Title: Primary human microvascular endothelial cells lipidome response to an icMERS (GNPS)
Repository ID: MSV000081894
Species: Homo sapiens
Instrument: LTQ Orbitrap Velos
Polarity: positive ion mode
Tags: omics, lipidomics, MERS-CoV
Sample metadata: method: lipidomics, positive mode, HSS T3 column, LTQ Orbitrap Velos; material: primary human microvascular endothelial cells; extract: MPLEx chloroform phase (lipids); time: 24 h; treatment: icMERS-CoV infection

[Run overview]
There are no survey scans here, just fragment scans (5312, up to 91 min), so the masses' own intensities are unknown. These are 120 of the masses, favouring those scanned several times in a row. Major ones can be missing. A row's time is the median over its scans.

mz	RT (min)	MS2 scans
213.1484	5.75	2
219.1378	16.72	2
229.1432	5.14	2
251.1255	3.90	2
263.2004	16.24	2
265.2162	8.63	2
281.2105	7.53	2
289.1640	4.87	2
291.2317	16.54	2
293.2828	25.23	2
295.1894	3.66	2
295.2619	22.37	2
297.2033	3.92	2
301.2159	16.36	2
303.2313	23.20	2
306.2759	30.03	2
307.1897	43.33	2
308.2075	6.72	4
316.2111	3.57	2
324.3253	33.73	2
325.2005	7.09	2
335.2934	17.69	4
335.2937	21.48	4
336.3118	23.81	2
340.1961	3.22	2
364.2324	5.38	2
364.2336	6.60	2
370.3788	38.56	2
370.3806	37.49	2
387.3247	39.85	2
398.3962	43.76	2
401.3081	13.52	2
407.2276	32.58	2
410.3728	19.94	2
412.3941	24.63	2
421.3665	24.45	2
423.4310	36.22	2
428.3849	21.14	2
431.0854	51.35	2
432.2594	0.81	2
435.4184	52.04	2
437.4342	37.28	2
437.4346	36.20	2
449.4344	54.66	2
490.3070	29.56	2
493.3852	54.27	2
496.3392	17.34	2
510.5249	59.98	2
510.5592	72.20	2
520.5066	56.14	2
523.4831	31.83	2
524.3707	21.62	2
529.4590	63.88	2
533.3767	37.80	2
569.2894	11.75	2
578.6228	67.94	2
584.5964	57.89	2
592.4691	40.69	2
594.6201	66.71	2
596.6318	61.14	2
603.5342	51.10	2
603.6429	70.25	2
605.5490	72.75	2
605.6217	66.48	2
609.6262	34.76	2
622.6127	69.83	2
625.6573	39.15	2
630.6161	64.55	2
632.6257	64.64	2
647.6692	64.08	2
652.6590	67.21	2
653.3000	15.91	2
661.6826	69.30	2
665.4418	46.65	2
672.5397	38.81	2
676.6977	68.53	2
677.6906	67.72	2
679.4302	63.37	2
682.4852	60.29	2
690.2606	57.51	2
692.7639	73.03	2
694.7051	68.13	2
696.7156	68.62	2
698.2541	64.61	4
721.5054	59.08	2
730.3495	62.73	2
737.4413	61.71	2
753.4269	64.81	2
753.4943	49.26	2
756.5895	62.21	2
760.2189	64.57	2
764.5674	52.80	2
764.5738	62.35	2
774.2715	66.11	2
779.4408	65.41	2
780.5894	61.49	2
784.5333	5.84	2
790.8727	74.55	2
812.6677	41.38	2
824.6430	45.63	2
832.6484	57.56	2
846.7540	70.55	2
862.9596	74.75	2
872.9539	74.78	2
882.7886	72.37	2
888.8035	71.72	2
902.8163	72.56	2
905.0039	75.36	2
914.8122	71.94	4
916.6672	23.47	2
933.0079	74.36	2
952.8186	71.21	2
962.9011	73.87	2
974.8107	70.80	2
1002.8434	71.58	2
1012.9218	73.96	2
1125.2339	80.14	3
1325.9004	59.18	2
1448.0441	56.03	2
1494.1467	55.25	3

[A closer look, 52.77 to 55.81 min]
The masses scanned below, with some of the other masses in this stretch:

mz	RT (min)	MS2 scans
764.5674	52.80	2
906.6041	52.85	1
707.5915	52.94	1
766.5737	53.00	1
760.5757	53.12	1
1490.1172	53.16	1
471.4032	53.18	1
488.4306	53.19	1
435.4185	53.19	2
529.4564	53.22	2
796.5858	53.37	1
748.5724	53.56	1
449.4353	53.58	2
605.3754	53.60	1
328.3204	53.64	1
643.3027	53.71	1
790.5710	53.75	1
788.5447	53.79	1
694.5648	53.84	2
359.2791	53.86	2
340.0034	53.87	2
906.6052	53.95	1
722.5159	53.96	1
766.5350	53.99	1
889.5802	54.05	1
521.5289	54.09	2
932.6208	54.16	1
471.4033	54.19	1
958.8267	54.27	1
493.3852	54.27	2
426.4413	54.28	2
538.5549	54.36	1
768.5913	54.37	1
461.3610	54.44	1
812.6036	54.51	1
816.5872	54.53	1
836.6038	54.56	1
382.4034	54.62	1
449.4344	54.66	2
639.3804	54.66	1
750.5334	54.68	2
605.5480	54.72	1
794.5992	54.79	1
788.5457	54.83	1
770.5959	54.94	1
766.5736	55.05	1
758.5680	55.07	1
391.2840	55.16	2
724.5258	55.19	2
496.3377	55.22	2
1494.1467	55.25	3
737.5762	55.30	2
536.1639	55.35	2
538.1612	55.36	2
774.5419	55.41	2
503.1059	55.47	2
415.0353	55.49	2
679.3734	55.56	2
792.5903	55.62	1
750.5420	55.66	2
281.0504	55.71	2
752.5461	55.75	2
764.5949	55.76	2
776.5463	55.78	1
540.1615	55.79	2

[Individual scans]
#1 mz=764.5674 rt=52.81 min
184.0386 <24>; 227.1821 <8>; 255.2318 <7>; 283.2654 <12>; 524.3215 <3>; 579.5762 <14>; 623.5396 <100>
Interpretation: Best ion formula, uncertain: C43H79N3O6P+. A better scan would help confirm this. (p = 0.72).
Annotated peaks:
- 255.2318: C16H31O2+
- 184.0386: C11H6NO2+

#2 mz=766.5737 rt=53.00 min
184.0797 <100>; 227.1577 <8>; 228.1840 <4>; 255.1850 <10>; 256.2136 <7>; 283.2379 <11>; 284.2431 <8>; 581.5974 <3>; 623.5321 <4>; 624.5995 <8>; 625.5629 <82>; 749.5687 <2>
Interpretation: Best ion formula, uncertain: C44H81NO7P+. Some main peaks are unassigned, so the spectrum may be mixed.

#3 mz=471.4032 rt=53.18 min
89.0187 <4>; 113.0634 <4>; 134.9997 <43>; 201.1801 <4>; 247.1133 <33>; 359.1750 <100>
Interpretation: Composition C28H55O5+; not identified further. A better scan would help confirm this. Some main peaks are unassigned, so the spectrum may be mixed.

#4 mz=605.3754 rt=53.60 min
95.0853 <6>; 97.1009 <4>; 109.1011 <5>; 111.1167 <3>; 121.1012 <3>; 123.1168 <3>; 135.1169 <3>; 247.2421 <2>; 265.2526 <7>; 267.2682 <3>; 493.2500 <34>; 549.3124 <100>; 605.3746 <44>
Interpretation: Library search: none. Candidate ion formulas, none certain: C38H54O4P+, score 0.16; C45H49O+, score 0.09. Neutral losses: C4H8 to 549.3124. By mass alone: 109.1011 C8H13+, 95.0853 C7H11+.

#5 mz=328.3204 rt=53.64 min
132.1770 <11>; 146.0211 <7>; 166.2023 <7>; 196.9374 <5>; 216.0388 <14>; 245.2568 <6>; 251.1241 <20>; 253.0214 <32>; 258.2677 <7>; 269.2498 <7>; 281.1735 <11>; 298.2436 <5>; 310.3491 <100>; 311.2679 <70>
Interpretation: Composition C20H42NO2+; not identified further.

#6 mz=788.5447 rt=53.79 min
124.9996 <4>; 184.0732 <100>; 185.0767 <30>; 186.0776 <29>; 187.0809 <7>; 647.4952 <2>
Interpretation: Probably PS 36:2, C42H78NO10P, as [M+H]+. (p = 0.83).
Annotated peaks:
- 184.0732: C5H15NO4P+
- 124.9996: C2H6O4P+

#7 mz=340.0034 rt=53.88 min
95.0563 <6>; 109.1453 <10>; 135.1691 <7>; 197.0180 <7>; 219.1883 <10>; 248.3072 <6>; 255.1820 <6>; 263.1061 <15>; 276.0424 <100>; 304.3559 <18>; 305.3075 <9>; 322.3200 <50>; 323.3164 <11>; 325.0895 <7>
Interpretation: Best ion formula, uncertain: C14H11ClNO5S+.

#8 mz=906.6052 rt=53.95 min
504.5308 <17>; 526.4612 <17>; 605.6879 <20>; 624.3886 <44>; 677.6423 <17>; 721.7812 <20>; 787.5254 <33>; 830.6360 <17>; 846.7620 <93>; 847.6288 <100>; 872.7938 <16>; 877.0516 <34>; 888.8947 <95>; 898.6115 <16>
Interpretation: Best ion formula, uncertain: C47H89NO13P+. Some main peaks are unassigned, so the spectrum may be mixed.

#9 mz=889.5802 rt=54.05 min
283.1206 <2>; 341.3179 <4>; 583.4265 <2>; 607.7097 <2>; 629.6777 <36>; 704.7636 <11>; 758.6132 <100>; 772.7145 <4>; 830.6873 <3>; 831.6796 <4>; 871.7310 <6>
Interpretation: Best ion formula, uncertain: C47H86O13P+. Another ion of the same compound would help confirm this. Some main peaks are unassigned, so the spectrum may be mixed.

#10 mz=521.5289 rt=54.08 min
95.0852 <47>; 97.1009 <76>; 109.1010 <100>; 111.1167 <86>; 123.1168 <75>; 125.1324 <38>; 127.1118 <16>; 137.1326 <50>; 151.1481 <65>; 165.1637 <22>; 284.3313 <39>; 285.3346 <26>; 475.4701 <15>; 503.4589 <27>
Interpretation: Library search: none. Candidate ion formulas, none certain: C35H69O2+, score 0.62. Assuming C35H69O2+: fragment formulas: 165.1637 C12H21+, 151.1481 C11H19+, 137.1326 C10H17+, 127.1118 C8H15O+, 125.1324 C9H17+, 123.1168 C9H15+, 111.1167 C8H15+, 109.1010 C8H13+, 97.1009 C7H13+, 95.0852 C7H11+.

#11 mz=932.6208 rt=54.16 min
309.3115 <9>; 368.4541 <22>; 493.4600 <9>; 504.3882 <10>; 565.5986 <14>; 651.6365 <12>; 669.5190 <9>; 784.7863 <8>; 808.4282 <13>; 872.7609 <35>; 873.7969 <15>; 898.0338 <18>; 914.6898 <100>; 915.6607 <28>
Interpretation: Best ion formula, uncertain: C49H91NO13P+. Some main peaks are unassigned, so the spectrum may be mixed.

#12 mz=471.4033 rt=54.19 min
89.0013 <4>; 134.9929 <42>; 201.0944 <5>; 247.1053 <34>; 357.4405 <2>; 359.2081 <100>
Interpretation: Composition C28H55O5+; not identified further. Another ion of the same compound would help confirm this. Some main peaks are unassigned, so the spectrum may be mixed.

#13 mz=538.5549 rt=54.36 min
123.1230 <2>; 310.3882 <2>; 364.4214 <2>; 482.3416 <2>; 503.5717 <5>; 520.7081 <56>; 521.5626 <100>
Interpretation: Best ion formula, uncertain: C35H72NO2+. A better scan would help confirm this.

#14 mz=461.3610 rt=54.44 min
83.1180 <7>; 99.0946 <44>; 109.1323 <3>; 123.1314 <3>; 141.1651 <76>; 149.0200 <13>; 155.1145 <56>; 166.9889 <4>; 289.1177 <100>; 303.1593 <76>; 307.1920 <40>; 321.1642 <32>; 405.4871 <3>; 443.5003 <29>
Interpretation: Best ion formula, uncertain: C29H49O4+. A better scan would help confirm this. Some main peaks are unassigned, so the spectrum may be mixed.

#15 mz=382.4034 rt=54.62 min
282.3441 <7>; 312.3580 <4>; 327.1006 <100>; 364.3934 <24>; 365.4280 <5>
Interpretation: Best ion formula, uncertain: C25H52NO+.

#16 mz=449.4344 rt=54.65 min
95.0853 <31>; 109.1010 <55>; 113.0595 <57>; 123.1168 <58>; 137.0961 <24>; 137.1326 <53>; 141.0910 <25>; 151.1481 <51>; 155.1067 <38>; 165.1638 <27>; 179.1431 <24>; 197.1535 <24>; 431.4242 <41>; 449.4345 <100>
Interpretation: Tentatively the lipid FA 30:2 (C30H56O2, [M+H]+). A better scan would help confirm this. (p = 0.69).
Annotated peaks:
- 449.4345: C30H57O2+ precursor
- 431.4242: C30H55O+ loss of H2O
- 197.1535: C12H21O2+
- 179.1431: C12H19O+
- 165.1638: C12H21+
- 155.1067: C9H15O2+
- 151.1481: C11H19+
- 141.0910: C8H13O2+
- 137.1326: C10H17+
- 137.0961: C9H13O+
- 123.1168: C9H15+
- 113.0595: C6H9O2+
- 109.1010: C8H13+
- 95.0853: C7H11+

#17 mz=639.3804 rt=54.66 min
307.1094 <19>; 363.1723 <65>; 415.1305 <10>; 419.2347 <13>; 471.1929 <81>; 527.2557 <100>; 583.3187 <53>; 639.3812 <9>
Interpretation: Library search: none. Candidate ion formulas, none certain: C38H56O6P+, score 0.45. Neutral losses: C4H8 to 583.3187.

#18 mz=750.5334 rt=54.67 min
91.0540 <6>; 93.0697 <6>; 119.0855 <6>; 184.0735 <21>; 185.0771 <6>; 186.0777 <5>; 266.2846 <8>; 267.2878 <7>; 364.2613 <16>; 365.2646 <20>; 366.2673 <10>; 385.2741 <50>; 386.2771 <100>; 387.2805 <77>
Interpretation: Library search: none. Formula: undetermined. By mass alone: 119.0855 C9H11+, 93.0697 C7H9+, 91.0540 C7H7+.

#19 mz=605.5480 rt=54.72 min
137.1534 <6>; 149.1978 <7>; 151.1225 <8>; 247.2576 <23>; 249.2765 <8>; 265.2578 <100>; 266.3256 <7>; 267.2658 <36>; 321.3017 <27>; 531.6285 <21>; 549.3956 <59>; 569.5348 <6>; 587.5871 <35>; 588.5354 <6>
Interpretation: Composition C39H73O4+; not identified further. A better scan would help confirm this.

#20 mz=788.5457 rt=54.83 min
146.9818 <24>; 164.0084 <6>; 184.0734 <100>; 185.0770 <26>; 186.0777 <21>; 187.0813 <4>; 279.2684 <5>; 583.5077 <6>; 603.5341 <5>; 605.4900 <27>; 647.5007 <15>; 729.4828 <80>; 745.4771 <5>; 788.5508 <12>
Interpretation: Probably PS 36:2, C42H78NO10P, as [M+H]+.

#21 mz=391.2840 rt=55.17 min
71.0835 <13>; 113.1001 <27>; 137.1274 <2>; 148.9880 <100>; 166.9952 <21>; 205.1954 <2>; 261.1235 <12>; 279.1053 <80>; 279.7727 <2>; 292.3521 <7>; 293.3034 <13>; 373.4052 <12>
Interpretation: Composition C24H39O4+; not identified further. A better scan would help confirm this. Some main peaks are unassigned, so the spectrum may be mixed.

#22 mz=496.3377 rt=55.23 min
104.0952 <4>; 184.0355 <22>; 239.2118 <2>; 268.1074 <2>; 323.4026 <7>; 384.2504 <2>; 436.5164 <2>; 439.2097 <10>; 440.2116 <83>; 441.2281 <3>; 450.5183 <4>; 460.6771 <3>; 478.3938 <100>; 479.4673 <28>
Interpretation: Composition C24H51NO7P+; not identified further. A better scan would help confirm this. Some main peaks are unassigned, so the spectrum may be mixed.

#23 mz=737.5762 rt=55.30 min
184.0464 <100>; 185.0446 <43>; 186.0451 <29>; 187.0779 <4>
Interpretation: Best ion formula, uncertain: C39H82N2O8P+. A better scan would help confirm this.

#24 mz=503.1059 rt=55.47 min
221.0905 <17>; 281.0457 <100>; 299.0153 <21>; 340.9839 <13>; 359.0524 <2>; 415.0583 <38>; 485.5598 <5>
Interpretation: Reads as siloxane background ion. A better scan would help confirm this. (p = 0.93)

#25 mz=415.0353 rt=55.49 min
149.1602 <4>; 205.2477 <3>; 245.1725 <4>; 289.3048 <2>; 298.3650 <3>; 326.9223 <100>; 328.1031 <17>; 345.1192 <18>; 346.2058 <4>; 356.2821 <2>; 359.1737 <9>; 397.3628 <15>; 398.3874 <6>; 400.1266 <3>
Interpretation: Reads as inorganic or metal-containing ion. A better scan would help confirm this. (p = 0.78)

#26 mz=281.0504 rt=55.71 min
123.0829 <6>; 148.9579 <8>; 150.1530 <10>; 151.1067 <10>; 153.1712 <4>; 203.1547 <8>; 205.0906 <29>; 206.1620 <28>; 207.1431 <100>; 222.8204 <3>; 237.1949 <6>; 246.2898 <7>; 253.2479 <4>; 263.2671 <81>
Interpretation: Best ion formula, uncertain: C13H14ClN2OS+. A better scan would help confirm this. Some main peaks are unassigned, so the spectrum may be mixed.

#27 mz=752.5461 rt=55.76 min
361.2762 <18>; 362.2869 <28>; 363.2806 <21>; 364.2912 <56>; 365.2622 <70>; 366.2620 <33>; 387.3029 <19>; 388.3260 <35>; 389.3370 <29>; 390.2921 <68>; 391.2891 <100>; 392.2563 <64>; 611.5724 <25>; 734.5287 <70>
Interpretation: Best ion formula, uncertain: C43H77NO7P+. What was isolated is the M+2 isotope of that ion.

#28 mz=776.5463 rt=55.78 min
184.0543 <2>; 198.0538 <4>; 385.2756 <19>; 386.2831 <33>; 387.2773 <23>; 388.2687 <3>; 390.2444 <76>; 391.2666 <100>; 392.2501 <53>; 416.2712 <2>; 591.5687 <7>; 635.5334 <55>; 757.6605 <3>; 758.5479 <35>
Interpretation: Best ion formula, uncertain: C41H79NO10P+. A better scan would help confirm this. (p = 0.53).
Annotated peaks:
- 591.5687: C39H75O3+
- 390.2444: C26H32NO2+
- 387.2773: C24H37NO3+•

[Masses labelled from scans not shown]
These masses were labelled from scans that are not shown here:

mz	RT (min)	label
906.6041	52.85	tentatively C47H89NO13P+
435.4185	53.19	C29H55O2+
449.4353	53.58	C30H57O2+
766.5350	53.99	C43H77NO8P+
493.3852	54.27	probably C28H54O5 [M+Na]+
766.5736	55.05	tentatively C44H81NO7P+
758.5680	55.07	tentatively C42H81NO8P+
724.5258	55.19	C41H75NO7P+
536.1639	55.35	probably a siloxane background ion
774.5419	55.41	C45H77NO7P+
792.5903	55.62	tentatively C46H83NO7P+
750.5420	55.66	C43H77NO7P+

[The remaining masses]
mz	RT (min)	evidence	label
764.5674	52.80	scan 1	tentatively C43H79N3O6P+
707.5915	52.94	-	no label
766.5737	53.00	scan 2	tentatively C44H81NO7P+ (the spectrum may be mixed)
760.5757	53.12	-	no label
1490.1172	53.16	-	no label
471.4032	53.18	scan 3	probably C28H55O5+ (the spectrum may be mixed)
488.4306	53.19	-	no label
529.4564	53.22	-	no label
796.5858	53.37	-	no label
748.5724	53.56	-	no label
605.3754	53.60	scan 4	no label
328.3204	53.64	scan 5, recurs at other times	probably C20H42NO2+ (perhaps background, or a peak's tail)
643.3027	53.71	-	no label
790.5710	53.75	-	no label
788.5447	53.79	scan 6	likely PS 36:2, C42H78NO10P [M+H]+
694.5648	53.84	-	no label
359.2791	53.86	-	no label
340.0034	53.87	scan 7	tentatively C14H11ClNO5S+
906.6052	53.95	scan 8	tentatively C47H89NO13P+ (the spectrum may be mixed)
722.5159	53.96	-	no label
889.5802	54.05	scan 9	tentatively C47H86O13P+ (the spectrum may be mixed)
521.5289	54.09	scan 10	no label
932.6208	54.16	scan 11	tentatively C49H91NO13P+ (the spectrum may be mixed)
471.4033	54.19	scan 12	probably C28H55O5+ (the spectrum may be mixed)
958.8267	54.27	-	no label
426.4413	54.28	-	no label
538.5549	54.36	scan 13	tentatively C35H72NO2+
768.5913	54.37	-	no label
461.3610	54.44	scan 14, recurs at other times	tentatively C29H49O4+ (the spectrum may be mixed) (perhaps background, or a peak's tail)
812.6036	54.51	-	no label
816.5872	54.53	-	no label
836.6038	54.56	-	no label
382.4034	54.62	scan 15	tentatively C25H52NO+
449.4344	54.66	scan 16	tentatively FA 30:2, C30H56O2 [M+H]+
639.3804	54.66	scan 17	no label
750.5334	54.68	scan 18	no label
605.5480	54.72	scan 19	probably C39H73O4+
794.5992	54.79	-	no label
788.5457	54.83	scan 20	likely PS 36:2, C42H78NO10P [M+H]+
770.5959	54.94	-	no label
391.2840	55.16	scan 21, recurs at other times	probably C24H39O4+ (the spectrum may be mixed) (perhaps background, or a peak's tail)
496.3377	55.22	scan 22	probably C24H51NO7P+ (the spectrum may be mixed)
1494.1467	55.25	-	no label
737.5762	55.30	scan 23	tentatively C39H82N2O8P+
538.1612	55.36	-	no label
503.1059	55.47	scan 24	probably a siloxane background ion
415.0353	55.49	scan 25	probably an inorganic or metal-containing ion
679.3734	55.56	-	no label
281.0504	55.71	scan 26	tentatively C13H14ClN2OS+ (the spectrum may be mixed)
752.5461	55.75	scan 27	perhaps an isotope peak of C43H77NO7P+
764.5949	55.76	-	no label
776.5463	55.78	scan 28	tentatively C41H79NO10P+
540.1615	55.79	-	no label